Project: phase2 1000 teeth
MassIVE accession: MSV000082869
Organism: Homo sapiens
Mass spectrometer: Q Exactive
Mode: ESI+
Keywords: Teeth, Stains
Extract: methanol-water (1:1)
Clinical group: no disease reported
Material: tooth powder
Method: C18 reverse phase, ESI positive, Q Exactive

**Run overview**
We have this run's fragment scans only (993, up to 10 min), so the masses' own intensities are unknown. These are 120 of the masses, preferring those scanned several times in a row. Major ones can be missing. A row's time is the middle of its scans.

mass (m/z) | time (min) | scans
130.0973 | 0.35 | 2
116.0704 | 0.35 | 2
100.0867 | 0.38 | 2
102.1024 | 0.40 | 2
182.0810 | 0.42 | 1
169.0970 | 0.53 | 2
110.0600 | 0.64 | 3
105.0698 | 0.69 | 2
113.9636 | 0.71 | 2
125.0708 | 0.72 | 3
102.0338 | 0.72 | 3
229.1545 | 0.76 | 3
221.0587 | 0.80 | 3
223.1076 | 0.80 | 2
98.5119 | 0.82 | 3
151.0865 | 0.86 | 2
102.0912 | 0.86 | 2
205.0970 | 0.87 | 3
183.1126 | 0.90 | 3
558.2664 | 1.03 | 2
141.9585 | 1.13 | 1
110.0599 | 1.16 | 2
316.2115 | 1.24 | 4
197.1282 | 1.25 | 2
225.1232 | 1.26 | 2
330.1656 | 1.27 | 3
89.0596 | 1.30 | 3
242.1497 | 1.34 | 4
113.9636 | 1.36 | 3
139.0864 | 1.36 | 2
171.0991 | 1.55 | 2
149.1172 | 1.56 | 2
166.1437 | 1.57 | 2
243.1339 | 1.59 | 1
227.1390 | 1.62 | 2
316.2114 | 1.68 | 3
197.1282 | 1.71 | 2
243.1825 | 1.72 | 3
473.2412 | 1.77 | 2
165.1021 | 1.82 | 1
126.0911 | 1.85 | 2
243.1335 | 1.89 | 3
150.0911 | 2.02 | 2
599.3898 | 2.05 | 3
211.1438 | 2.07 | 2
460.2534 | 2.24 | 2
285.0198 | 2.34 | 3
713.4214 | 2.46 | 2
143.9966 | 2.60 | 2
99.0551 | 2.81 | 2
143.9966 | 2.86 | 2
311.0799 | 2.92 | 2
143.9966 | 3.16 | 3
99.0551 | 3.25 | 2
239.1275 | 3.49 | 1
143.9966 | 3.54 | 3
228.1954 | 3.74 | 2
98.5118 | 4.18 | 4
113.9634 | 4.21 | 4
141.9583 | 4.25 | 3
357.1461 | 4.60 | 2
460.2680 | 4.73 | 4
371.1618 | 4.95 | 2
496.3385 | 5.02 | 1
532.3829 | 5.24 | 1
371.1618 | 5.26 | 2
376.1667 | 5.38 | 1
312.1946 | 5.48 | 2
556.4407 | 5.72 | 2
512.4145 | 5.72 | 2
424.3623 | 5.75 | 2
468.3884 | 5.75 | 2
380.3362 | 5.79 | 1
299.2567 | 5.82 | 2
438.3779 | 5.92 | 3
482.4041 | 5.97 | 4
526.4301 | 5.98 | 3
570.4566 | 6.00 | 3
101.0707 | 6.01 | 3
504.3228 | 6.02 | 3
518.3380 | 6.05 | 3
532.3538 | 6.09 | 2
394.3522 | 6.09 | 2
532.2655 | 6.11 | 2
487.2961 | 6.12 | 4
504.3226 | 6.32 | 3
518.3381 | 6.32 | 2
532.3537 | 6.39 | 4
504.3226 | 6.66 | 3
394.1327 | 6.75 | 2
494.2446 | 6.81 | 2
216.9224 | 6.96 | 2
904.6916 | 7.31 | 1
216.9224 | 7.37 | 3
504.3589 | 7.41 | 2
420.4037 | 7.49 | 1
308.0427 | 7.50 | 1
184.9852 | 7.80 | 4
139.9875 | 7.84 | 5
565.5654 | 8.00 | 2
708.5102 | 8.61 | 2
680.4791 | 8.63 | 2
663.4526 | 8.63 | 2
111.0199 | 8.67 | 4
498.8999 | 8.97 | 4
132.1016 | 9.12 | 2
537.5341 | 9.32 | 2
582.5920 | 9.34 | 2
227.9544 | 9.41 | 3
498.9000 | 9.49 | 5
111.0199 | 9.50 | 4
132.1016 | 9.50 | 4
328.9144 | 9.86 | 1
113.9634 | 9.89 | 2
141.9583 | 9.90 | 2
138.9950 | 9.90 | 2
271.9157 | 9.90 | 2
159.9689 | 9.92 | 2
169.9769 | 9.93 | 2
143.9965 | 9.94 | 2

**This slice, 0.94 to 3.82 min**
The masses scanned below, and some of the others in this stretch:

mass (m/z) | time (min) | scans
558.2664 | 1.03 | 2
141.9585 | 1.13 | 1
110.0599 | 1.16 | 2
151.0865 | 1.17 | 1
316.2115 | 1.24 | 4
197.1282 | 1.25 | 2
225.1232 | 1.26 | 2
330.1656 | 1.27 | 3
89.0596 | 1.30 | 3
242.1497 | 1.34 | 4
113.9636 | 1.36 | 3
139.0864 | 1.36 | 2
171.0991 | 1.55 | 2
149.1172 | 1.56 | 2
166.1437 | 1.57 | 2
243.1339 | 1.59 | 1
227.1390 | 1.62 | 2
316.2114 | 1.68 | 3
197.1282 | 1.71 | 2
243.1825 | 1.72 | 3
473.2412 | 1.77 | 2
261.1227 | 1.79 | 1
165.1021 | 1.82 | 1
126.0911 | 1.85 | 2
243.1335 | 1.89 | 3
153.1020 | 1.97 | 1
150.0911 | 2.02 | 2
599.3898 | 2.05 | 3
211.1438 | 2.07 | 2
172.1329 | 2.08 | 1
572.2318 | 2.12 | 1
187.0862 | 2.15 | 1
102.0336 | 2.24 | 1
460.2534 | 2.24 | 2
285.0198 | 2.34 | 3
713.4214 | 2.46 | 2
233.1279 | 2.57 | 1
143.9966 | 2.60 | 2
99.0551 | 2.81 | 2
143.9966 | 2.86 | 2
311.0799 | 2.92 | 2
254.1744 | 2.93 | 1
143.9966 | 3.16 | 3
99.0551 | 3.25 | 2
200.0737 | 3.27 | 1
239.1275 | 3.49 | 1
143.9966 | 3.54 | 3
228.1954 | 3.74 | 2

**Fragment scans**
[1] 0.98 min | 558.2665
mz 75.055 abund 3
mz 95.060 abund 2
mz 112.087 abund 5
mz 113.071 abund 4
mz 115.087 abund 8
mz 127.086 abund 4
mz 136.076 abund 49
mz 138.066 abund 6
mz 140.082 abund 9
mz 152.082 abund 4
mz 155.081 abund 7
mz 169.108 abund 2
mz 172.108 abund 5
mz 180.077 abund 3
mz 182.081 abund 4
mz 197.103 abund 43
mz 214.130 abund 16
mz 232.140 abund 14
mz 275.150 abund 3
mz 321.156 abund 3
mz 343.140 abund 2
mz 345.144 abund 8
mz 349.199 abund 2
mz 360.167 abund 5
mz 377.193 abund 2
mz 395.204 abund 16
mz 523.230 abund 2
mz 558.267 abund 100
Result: C26H36N7O7+; most likely C26H35N7O7 as [M+H]+. No structure assigned. Likely class: Polypeptides.
Candidates for C26H35N7O7 [M+H]+, with the chance of each: N=C(N)NCCCC(NC(=O)CN)C(=O)NC(Cc1ccc(O)cc1)C(=O)NC(Cc1ccc(O)cc1)C(=O)O (in silico) 0.13; none of these 0.87
Fragment ions: 558.267 = C26H36N7O7+ (precursor); 523.230 = C26H31N6O6+; 377.193 = C17H25N6O4+; 360.167 = C17H22N5O4+; 345.144 = C18H21N2O5+; 321.156 = C15H21N4O4+; 232.140 = C8H18N5O3+; 214.130 = C8H16N5O2+; 197.103 = C8H13N4O2+; 182.081 = C9H12NO3+; 180.077 = C8H10N3O2+; 172.108 = C7H14N3O2+; 169.108 = C7H13N4O+; 155.081 = C7H11N2O2+; 152.082 = C7H10N3O+; 140.082 = C6H10N3O+; 138.066 = C6H8N3O+; 136.076 = C8H10NO+; 127.086 = C6H11N2O+; 115.087 = C5H11N2O+; 113.071 = C5H9N2O+; 112.087 = C5H10N3+; 95.060 = C5H7N2+; 75.055 = C2H7N2O+

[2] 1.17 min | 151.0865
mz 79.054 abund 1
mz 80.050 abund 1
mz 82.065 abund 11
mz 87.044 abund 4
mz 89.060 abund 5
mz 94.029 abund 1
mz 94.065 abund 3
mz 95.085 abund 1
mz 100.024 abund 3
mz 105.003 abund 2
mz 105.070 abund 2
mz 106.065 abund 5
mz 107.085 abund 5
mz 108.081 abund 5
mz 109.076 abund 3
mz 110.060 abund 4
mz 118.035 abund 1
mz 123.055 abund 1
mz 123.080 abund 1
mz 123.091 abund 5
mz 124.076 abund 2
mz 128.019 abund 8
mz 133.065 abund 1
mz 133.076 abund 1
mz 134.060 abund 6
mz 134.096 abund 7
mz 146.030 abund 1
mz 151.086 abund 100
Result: Composition C8H11N2O+; not identified further.
Fragment ions: 151.086 = C8H11N2O+ (precursor); 134.060 = C8H8NO+; 133.076 = C8H9N2+; 124.076 = C7H10NO+; 123.091 = C7H11N2+; 123.055 = C6H7N2O+; 110.060 = C6H8NO+; 109.076 = C6H9N2+; 108.081 = C7H10N+; 106.065 = C7H8N+; 95.085 = C7H11+; 94.065 = C6H8N+; 94.029 = C5H4NO+; 82.065 = C5H8N+; 80.050 = C5H6N+; 79.054 = C6H7+

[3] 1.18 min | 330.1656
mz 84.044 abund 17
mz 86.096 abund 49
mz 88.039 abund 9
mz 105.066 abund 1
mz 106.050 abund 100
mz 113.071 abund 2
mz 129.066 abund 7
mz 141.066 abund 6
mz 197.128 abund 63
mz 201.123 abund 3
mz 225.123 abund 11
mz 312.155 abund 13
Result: Composition C14H24N3O6+; not identified further. Likely class: Carboxylic acids and derivatives.
Candidates, with the chance of each: Glu-Leu-Ser, CC(C)CC(NC(=O)C(N)CCC(=O)O)C(=O)NC(CO)C(=O)O as [M+H-H2O]+ 0.12; CC(C)CC(NC(=O)C1CCC(=O)N1)C(=O)NC(CO)C(=O)O as [M+H]+ (in silico) 0.07; Glu-Ile-Ser, CCC(C)C(NC(=O)C(N)CCC(=O)O)C(=O)NC(CO)C(=O)O as [M+H-H2O]+ 0.04; none of these 0.77
Fragment ions: 312.155 = C14H22N3O5+; 225.123 = C11H17N2O3+; 197.128 = C10H17N2O2+; 141.066 = C6H9N2O2+; 129.066 = C5H9N2O2+; 106.050 = C3H8NO3+; 88.039 = C3H6NO2+; 86.096 = C5H12N+; 84.044 = C4H6NO+

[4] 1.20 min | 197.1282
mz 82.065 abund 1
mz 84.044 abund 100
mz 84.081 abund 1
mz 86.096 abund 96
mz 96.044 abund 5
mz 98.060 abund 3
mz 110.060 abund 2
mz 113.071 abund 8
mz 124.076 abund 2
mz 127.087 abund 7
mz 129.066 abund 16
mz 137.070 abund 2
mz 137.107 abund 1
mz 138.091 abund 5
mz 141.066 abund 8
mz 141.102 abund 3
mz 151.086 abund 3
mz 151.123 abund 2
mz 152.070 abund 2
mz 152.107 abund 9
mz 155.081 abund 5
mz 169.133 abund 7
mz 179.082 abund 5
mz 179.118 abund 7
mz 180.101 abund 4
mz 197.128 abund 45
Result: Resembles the [M+H]+ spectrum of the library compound (C=CC=CC(=O)NCCCCCN, m/z 183.1492); the precursor differs by +O -H2. Ion C10H17N2O2+, neutral C10H16N2O2. Likely change: CH2 oxidized to a carbonyl. The link is tentative.
Fragment ions: 197.128 = C10H17N2O2+ (precursor); 180.101 = C10H14NO2+; 179.118 = C10H15N2O+; 169.133 = C9H17N2O+; 155.081 = C7H11N2O2+; 152.107 = C9H14NO+; 152.070 = C8H10NO2+; 151.086 = C8H11N2O+; 141.102 = C7H13N2O+; 141.066 = C6H9N2O2+; 138.091 = C8H12NO+; 137.107 = C8H13N2+; 137.070 = C7H9N2O+; 127.087 = C6H11N2O+; 124.076 = C7H10NO+; 113.071 = C5H9N2O+; 110.060 = C6H8NO+; 98.060 = C5H8NO+; 96.044 = C5H6NO+; 86.096 = C5H12N+; 84.081 = C5H10N+; 84.044 = C4H6NO+

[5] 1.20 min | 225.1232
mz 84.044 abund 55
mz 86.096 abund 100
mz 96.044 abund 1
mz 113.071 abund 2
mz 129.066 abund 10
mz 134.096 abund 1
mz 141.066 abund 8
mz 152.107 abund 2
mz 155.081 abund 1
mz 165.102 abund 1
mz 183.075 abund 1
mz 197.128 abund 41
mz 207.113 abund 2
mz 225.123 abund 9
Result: Composition C11H17N2O3+; not identified further. Likely class: Carboxylic acids and derivatives.
Fragment ions: 225.123 = C11H17N2O3+ (precursor); 197.128 = C10H17N2O2+; 141.066 = C6H9N2O2+; 129.066 = C5H9N2O2+; 86.096 = C5H12N+; 84.044 = C4H6NO+

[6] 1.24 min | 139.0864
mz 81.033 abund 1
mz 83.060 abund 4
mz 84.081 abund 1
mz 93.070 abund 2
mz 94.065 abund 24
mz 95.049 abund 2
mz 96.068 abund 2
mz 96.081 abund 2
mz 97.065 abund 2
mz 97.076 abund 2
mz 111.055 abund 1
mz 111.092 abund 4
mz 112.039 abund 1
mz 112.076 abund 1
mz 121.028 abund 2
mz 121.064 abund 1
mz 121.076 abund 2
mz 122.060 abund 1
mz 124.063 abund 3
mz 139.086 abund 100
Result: Composition C7H11N2O+; not identified further.
Fragment ions: 139.086 = C7H11N2O+ (precursor); 124.063 = C6H8N2O+•; 122.060 = C7H8NO+; 121.076 = C7H9N2+; 112.076 = C6H10NO+; 111.092 = C6H11N2+; 111.055 = C5H7N2O+; 97.076 = C5H9N2+; 97.065 = C6H9O+; 96.081 = C6H10N+; 95.049 = C6H7O+; 94.065 = C6H8N+; 83.060 = C4H7N2+

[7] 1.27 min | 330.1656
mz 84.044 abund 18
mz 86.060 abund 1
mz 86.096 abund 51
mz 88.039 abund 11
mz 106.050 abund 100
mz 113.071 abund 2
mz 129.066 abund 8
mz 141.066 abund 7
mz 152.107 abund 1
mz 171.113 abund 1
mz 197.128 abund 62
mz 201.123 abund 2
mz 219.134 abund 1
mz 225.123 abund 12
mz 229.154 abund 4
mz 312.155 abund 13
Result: Composition C14H24N3O6+; not identified further. Likely class: Carboxylic acids and derivatives.
Candidates, with the chance of each: Glu-Leu-Ser, CC(C)CC(NC(=O)C(N)CCC(=O)O)C(=O)NC(CO)C(=O)O as [M+H-H2O]+ 0.12; CC(C)CC(NC(=O)C1CCC(=O)N1)C(=O)NC(CO)C(=O)O as [M+H]+ (in silico) 0.07; Glu-Ile-Ser, CCC(C)C(NC(=O)C(N)CCC(=O)O)C(=O)NC(CO)C(=O)O as [M+H-H2O]+ 0.04; none of these 0.77
Fragment ions: 312.155 = C14H22N3O5+; 225.123 = C11H17N2O3+; 197.128 = C10H17N2O2+; 141.066 = C6H9N2O2+; 129.066 = C5H9N2O2+; 106.050 = C3H8NO3+; 88.039 = C3H6NO2+; 86.096 = C5H12N+; 84.044 = C4H6NO+

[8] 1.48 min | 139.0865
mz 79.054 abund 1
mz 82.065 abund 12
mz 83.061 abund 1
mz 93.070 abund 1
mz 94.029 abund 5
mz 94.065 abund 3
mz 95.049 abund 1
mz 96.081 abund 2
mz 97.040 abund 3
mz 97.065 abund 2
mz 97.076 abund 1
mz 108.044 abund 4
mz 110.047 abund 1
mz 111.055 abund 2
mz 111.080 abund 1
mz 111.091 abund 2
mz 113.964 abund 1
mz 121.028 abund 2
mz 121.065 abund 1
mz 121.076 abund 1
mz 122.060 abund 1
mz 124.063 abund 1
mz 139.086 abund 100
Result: Composition C7H11N2O+; not identified further.
Candidates for C7H10N2O [M+H]+, with the chance of each: 2-methyl-5-prop-2-enyl-4H-pyrazol-3-one, C=CCC1=NN(C)C(=O)C1 0.10; 3,6-dimethyl-4-methylidene-1H-pyrimidin-2-one, C=C1C=C(C)NC(=O)N1C 0.04; 1-methyl-4,5-dimethylidene-1,3-diazinan-2-one, C=C1CN(C)C(=O)NC1=C 0.04; none of these 0.82
Fragment ions: 139.086 = C7H11N2O+ (precursor); 124.063 = C6H8N2O+•; 122.060 = C7H8NO+; 121.076 = C7H9N2+; 111.091 = C6H11N2+; 111.055 = C5H7N2O+; 110.047 = C5H6N2O+•; 108.044 = C6H6NO+; 97.076 = C5H9N2+; 97.065 = C6H9O+; 97.040 = C4H5N2O+; 96.081 = C6H10N+; 95.049 = C6H7O+; 94.065 = C6H8N+; 94.029 = C5H4NO+; 83.061 = C4H7N2+; 82.065 = C5H8N+; 79.054 = C6H7+

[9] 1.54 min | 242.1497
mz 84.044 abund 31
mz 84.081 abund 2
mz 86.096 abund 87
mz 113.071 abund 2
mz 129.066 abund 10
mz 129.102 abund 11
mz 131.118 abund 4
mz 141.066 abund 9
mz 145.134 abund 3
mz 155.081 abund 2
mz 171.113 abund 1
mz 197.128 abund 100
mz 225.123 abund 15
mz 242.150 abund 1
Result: Composition C11H20N3O3+; not identified further. Likely class: Carboxylic acids and derivatives.
Fragment ions: 242.150 = C11H20N3O3+ (precursor); 225.123 = C11H17N2O3+; 197.128 = C10H17N2O2+; 141.066 = C6H9N2O2+; 129.102 = C6H13N2O+; 129.066 = C5H9N2O2+; 86.096 = C5H12N+; 84.044 = C4H6NO+

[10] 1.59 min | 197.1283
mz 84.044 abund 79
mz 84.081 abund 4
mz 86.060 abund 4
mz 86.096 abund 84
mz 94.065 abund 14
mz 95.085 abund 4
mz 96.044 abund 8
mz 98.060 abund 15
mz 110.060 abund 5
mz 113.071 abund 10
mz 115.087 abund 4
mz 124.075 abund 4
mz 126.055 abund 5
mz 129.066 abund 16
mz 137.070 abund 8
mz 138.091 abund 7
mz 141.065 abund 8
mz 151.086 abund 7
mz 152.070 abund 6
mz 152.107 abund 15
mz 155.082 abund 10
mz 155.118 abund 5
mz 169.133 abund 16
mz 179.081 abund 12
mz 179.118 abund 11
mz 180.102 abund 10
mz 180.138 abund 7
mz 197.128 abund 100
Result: Composition C10H17N2O2+; not identified further. May be an in-source fragment.
Fragment ions: 197.128 = C10H17N2O2+ (precursor); 180.102 = C10H14NO2+; 179.118 = C10H15N2O+; 169.133 = C9H17N2O+; 155.118 = C8H15N2O+; 155.082 = C7H11N2O2+; 152.107 = C9H14NO+; 152.070 = C8H10NO2+; 151.086 = C8H11N2O+; 141.065 = C6H9N2O2+; 138.091 = C8H12NO+; 137.070 = C7H9N2O+; 129.066 = C5H9N2O2+; 126.055 = C6H8NO2+; 124.075 = C7H10NO+; 115.087 = C5H11N2O+; 113.071 = C5H9N2O+; 110.060 = C6H8NO+; 98.060 = C5H8NO+; 96.044 = C5H6NO+; 95.085 = C7H11+; 94.065 = C6H8N+; 86.096 = C5H12N+; 86.060 = C4H8NO+; 84.081 = C5H10N+; 84.044 = C4H6NO+

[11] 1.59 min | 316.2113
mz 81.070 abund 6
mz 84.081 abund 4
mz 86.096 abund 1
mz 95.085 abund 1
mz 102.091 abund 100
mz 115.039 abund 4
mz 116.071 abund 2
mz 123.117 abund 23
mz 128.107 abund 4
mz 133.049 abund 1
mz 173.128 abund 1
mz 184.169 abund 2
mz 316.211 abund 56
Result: C16H30NO5+; most likely C16H29NO5 as [M+H]+. No structure assigned. Likely class: Fatty Acyls.
Candidates for C16H29NO5 [M+H]+, with the chance of each: COC(=O)CCC(=O)OCCN1C(C)(C)CC(O)CC1(C)C 0.11; CC1(C)CC(OC(=O)CCCC(=O)O)CC(C)(C)N1CCO (in silico) 0.03; COC(=O)CCC(=O)OC1CC(C)(C)N(CCO)C(C)(C)C1 (in silico) 0.03; none of these 0.83
Fragment ions: 316.211 = C16H30NO5+ (precursor); 123.117 = C9H15+; 115.039 = C5H7O3+; 102.091 = C5H12NO+; 84.081 = C5H10N+; 81.070 = C6H9+

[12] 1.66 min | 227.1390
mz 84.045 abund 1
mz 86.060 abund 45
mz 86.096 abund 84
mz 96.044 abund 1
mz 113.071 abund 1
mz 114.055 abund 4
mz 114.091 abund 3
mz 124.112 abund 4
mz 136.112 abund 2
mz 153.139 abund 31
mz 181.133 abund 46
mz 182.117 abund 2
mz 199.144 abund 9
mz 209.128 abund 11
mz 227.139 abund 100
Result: C11H19N2O3+; most likely C11H18N2O3 as [M+H]+. No structure assigned. Likely class: Carboxylic acids and derivatives.
Candidates for C11H18N2O3 [M+H]+, with the chance of each: CC(C)CC1NC(=O)C2C(O)CCN2C1=O 0.27; cyclo(L-Leu-L-4-Hyp), CC(C)CC1NC(=O)C2CC(O)CN2C1=O 0.12; cyclo(2-Hydroxy-Pro-Leu), CC(C)CC1NC(=O)C2(O)CCCN2C1=O 0.09; CCC(C)C1NC(=O)C2C(O)CCN2C1=O 0.06; CC(C)CC1N=C(O)C2CCC(O)N2C1=O 0.06; none of these 0.40
Fragment ions: 227.139 = C11H19N2O3+ (precursor); 209.128 = C11H17N2O2+; 199.144 = C10H19N2O2+; 181.133 = C10H17N2O+; 153.139 = C9H17N2+; 124.112 = C8H14N+; 114.055 = C5H8NO2+; 86.096 = C5H12N+; 86.060 = C4H8NO+

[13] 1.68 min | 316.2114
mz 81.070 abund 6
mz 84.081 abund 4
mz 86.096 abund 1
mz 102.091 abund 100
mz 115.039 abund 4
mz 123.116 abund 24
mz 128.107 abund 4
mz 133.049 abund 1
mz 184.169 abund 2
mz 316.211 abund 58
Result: C16H30NO5+; most likely C16H29NO5 as [M+H]+. No structure assigned.
Candidates for C16H29NO5 [M+H]+, with the chance of each: COC(=O)CCC(=O)OCCN1C(C)(C)CC(O)CC1(C)C 0.11; CC1(C)CC(OC(=O)CCCC(=O)O)CC(C)(C)N1CCO (in silico) 0.03; COC(=O)CCC(=O)OC1CC(C)(C)N(CCO)C(C)(C)C1 (in silico) 0.03; none of these 0.83
Fragment ions: 316.211 = C16H30NO5+ (precursor); 128.107 = C7H14NO+; 123.116 = C9H15+; 115.039 = C5H7O3+; 102.091 = C5H12NO+; 81.070 = C6H9+

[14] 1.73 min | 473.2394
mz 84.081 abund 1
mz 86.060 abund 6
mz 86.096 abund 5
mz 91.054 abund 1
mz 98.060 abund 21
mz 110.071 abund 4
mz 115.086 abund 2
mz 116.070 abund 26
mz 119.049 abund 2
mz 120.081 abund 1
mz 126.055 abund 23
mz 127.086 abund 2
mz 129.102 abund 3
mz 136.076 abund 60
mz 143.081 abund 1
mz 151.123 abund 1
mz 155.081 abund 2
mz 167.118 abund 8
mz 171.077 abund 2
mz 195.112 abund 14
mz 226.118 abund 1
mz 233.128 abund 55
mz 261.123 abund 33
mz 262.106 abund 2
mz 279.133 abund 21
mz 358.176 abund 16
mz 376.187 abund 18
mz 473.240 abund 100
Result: C24H33N4O6+; most likely C24H32N4O6 as [M+H]+. No structure assigned. Likely class: Polypeptides.
Candidates for C24H32N4O6 [M+H]+, with the chance of each: O=C(O)C1CCCN1C(=O)C(Cc1ccc(O)cc1)NC(=O)C1CCCN1C(=O)C1CCCN1 (in silico) 0.23; none of these 0.77
Fragment ions: 473.240 = C24H33N4O6+ (precursor); 376.187 = C19H26N3O5+; 358.176 = C19H24N3O4+; 279.133 = C14H19N2O4+; 261.123 = C14H17N2O3+; 233.128 = C13H17N2O2+; 195.112 = C10H15N2O2+; 167.118 = C9H15N2O+; 136.076 = C8H10NO+; 129.102 = C6H13N2O+; 126.055 = C6H8NO2+; 116.070 = C5H10NO2+; 110.071 = C5H8N3+; 98.060 = C5H8NO+; 86.096 = C5H12N+; 86.060 = C4H8NO+

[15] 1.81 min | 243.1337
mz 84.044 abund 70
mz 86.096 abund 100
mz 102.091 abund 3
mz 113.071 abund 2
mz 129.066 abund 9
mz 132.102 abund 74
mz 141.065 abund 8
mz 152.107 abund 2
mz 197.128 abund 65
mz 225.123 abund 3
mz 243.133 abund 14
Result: Composition C11H19N2O4+; not identified further.
Fragment ions: 243.133 = C11H19N2O4+ (precursor); 197.128 = C10H17N2O2+; 141.065 = C6H9N2O2+; 132.102 = C6H14NO2+; 129.066 = C5H9N2O2+; 86.096 = C5H12N+; 84.044 = C4H6NO+

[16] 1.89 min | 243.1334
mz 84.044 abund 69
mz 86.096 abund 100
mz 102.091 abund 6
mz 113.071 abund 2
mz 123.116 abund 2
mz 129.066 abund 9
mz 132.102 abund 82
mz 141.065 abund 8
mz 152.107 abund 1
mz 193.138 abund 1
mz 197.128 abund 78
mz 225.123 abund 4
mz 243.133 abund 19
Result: Composition C11H19N2O4+; not identified further. Likely class: Carboxylic acids and derivatives.
Fragment ions: 243.133 = C11H19N2O4+ (precursor); 197.128 = C10H17N2O2+; 141.065 = C6H9N2O2+; 132.102 = C6H14NO2+; 129.066 = C5H9N2O2+; 102.091 = C5H12NO+; 86.096 = C5H12N+; 84.044 = C4H6NO+

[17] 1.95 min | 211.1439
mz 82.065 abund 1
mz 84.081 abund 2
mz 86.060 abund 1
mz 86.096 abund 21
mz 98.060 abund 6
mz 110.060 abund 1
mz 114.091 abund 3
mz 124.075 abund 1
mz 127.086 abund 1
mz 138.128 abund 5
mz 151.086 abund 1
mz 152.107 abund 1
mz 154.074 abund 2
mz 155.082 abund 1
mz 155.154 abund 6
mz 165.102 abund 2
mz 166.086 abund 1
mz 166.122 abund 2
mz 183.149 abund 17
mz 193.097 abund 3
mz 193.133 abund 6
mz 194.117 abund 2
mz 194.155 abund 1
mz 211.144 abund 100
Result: C11H19N2O2+; most likely C11H18N2O2 as [M+H]+. No structure assigned.
Fragment ions: 211.144 = C11H19N2O2+ (precursor); 194.117 = C11H16NO2+; 193.133 = C11H17N2O+; 183.149 = C10H19N2O+; 166.122 = C10H16NO+; 166.086 = C9H12NO2+; 165.102 = C9H13N2O+; 155.154 = C9H19N2+; 155.082 = C7H11N2O2+; 152.107 = C9H14NO+; 151.086 = C8H11N2O+; 138.128 = C9H16N+; 127.086 = C6H11N2O+; 114.091 = C6H12NO+; 98.060 = C5H8NO+; 86.096 = C5H12N+; 84.081 = C5H10N+; 82.065 = C5H8N+

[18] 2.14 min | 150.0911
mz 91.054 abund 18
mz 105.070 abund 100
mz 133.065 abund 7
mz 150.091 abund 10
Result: Composition C9H12NO+; not identified further. Likely class: Benzene and substituted derivatives.
Fragment ions: 150.091 = C9H12NO+ (precursor); 133.065 = C9H9O+; 105.070 = C8H9+; 91.054 = C7H7+

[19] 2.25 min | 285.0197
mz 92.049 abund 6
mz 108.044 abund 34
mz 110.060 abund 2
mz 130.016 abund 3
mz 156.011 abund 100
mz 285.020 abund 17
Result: Neutral formula C10H9ClN4O2S ([M+H]+); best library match Sulfachloropyridazine, SMILES Nc1ccc(S(=O)(=O)Nc2ccc(Cl)nn2)cc1. (Benzenoids / Benzene and substituted derivatives).
Fragment ions: 285.020 = C10H10ClN4O2S+ (precursor); 156.011 = C6H6NO2S+ (piece *S(=O)(=O)c1ccc(N)cc1); 130.016 = C4H5ClN3+ (piece *Nc1ccc(Cl)nn1); 110.060 = C6H8NO+; 108.044 = C6H6NO+; 92.049 = C6H6N+ (piece *c1ccc(N)cc1)

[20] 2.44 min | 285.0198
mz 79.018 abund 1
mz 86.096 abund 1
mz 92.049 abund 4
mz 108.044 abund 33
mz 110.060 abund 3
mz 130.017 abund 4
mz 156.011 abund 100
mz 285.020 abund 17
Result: Sulfachloropyridazine, C10H9ClN4O2S, [M+H]+, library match (level 2). SMILES Nc1ccc(S(=O)(=O)Nc2ccc(Cl)nn2)cc1. Compound class: Benzenoids / Benzene and substituted derivatives.
Fragment ions: 285.020 = C10H10ClN4O2S+ (precursor); 156.011 = C6H6NO2S+ (piece *S(=O)(=O)c1ccc(N)cc1); 130.017 = C4H5ClN3+ (piece *Nc1ccc(Cl)nn1); 110.060 = C6H8NO+; 108.044 = C6H6NO+; 92.049 = C6H6N+ (piece *c1ccc(N)cc1)

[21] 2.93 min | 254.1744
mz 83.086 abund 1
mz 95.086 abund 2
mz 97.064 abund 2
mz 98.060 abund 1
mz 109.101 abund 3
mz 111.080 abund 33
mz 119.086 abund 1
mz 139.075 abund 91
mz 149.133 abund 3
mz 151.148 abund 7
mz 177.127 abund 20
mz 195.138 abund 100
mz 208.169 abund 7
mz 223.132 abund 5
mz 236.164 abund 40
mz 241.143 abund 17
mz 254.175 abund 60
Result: C14H24NO3+; most likely C14H23NO3 as [M+H]+. No structure assigned.
Fragment ions: 254.175 = C14H24NO3+ (precursor); 236.164 = C14H22NO2+; 223.132 = C13H19O3+; 208.169 = C13H22NO+; 195.138 = C12H19O2+; 177.127 = C12H17O+; 151.148 = C11H19+; 139.075 = C8H11O2+; 111.080 = C7H11O+

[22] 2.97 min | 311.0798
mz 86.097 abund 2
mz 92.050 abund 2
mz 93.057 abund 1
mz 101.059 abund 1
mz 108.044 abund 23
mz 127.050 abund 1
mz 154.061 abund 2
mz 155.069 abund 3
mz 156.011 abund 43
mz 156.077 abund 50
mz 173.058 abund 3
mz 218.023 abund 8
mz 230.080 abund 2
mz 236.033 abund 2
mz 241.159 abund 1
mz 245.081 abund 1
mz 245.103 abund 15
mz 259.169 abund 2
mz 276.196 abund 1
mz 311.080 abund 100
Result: Level 2: Sulfadimethoxine | C12H14N4O4S | [M+H]+ | COc1cc(NS(=O)(=O)c2ccc(N)cc2)nc(OC)n1.
Fragment ions: 311.080 = C12H15N4O4S+ (precursor); 245.103 = C12H13N4O2+; 218.023 = C6H8N3O4S+ (piece *S(=O)(=O)Nc1cc(OC)nc(OC)n1); 156.077 = C6H10N3O2+ (piece *Nc1cc(OC)nc(OC)n1); 156.011 = C6H6NO2S+ (piece *S(=O)(=O)c1ccc(N)cc1); 154.061 = C6H8N3O2+ (piece *Nc1cc(OC)nc(OC)n1); 127.050 = C5H7N2O2+; 108.044 = C6H6NO+; 92.050 = C6H6N+ (piece *c1ccc(N)cc1)

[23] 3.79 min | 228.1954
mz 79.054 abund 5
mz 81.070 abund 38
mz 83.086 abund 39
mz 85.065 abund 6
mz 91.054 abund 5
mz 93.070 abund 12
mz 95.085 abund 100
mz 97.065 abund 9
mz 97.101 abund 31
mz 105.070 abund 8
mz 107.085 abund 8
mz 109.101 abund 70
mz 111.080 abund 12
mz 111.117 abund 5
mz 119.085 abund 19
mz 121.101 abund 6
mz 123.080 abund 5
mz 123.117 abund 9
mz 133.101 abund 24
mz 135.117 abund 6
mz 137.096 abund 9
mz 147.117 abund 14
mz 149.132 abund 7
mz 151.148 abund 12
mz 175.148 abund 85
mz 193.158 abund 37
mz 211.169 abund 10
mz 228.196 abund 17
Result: Composition C13H26NO2+; not identified further. Likely class: Fatty Acyls.
Fragment ions: 228.196 = C13H26NO2+ (precursor); 211.169 = C13H23O2+; 193.158 = C13H21O+; 175.148 = C13H19+; 151.148 = C11H19+; 149.132 = C11H17+; 147.117 = C11H15+; 135.117 = C10H15+; 133.101 = C10H13+; 123.117 = C9H15+; 123.080 = C8H11O+; 121.101 = C9H13+; 119.085 = C9H11+; 111.117 = C8H15+; 111.080 = C7H11O+; 109.101 = C8H13+; 107.085 = C8H11+; 105.070 = C8H9+; 97.101 = C7H13+; 97.065 = C6H9O+; 95.085 = C7H11+; 93.070 = C7H9+; 91.054 = C7H7+; 85.065 = C5H9O+; 83.086 = C6H11+; 81.070 = C6H9+; 79.054 = C6H7+

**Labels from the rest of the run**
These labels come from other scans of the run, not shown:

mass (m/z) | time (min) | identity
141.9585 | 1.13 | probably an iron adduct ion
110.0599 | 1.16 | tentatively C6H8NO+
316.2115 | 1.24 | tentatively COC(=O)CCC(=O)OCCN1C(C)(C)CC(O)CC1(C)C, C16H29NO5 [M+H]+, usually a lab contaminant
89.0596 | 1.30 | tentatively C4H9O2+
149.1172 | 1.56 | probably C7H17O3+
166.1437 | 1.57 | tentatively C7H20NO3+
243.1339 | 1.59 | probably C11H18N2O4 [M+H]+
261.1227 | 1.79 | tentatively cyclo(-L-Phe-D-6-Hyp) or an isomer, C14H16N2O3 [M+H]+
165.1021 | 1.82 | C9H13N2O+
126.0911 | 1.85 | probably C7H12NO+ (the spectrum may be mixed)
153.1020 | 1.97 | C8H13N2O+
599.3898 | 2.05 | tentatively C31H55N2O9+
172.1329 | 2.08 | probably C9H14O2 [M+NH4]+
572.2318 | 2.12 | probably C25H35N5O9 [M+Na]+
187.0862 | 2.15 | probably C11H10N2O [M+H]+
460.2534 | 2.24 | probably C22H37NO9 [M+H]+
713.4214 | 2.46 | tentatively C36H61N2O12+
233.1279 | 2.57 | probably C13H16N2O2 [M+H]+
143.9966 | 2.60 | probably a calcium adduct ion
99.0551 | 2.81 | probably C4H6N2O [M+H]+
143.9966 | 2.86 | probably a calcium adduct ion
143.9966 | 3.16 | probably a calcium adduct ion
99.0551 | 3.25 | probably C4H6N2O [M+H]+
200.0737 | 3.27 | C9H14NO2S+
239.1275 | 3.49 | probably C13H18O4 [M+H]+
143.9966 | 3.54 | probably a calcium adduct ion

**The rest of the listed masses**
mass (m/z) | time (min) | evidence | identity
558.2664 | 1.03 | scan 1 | probably C26H35N7O7 [M+H]+
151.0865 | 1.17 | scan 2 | C8H11N2O+
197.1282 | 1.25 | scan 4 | probably C10H16N2O2 [M+H]+
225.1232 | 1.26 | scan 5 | C11H17N2O3+
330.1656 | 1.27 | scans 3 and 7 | C14H24N3O6+
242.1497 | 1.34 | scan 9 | C11H20N3O3+
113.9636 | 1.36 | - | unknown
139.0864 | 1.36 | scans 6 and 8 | C7H11N2O+
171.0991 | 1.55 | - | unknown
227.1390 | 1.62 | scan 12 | probably C11H18N2O3 [M+H]+
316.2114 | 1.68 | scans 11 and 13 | probably C16H29NO5 [M+H]+
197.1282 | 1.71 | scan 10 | C10H17N2O2+
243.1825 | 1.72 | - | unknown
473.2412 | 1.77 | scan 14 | probably C24H32N4O6 [M+H]+
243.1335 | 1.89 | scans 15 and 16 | C11H19N2O4+
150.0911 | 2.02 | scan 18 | C9H12NO+
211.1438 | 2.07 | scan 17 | probably C11H18N2O2 [M+H]+
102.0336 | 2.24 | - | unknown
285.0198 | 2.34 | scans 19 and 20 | putatively Sulfachloropyridazine, C10H9ClN4O2S [M+H]+, often an added standard
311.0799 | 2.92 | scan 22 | putatively Sulfadimethoxine, C12H14N4O4S [M+H]+, often an added standard
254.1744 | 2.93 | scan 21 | probably C14H23NO3 [M+H]+
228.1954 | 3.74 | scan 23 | C13H26NO2+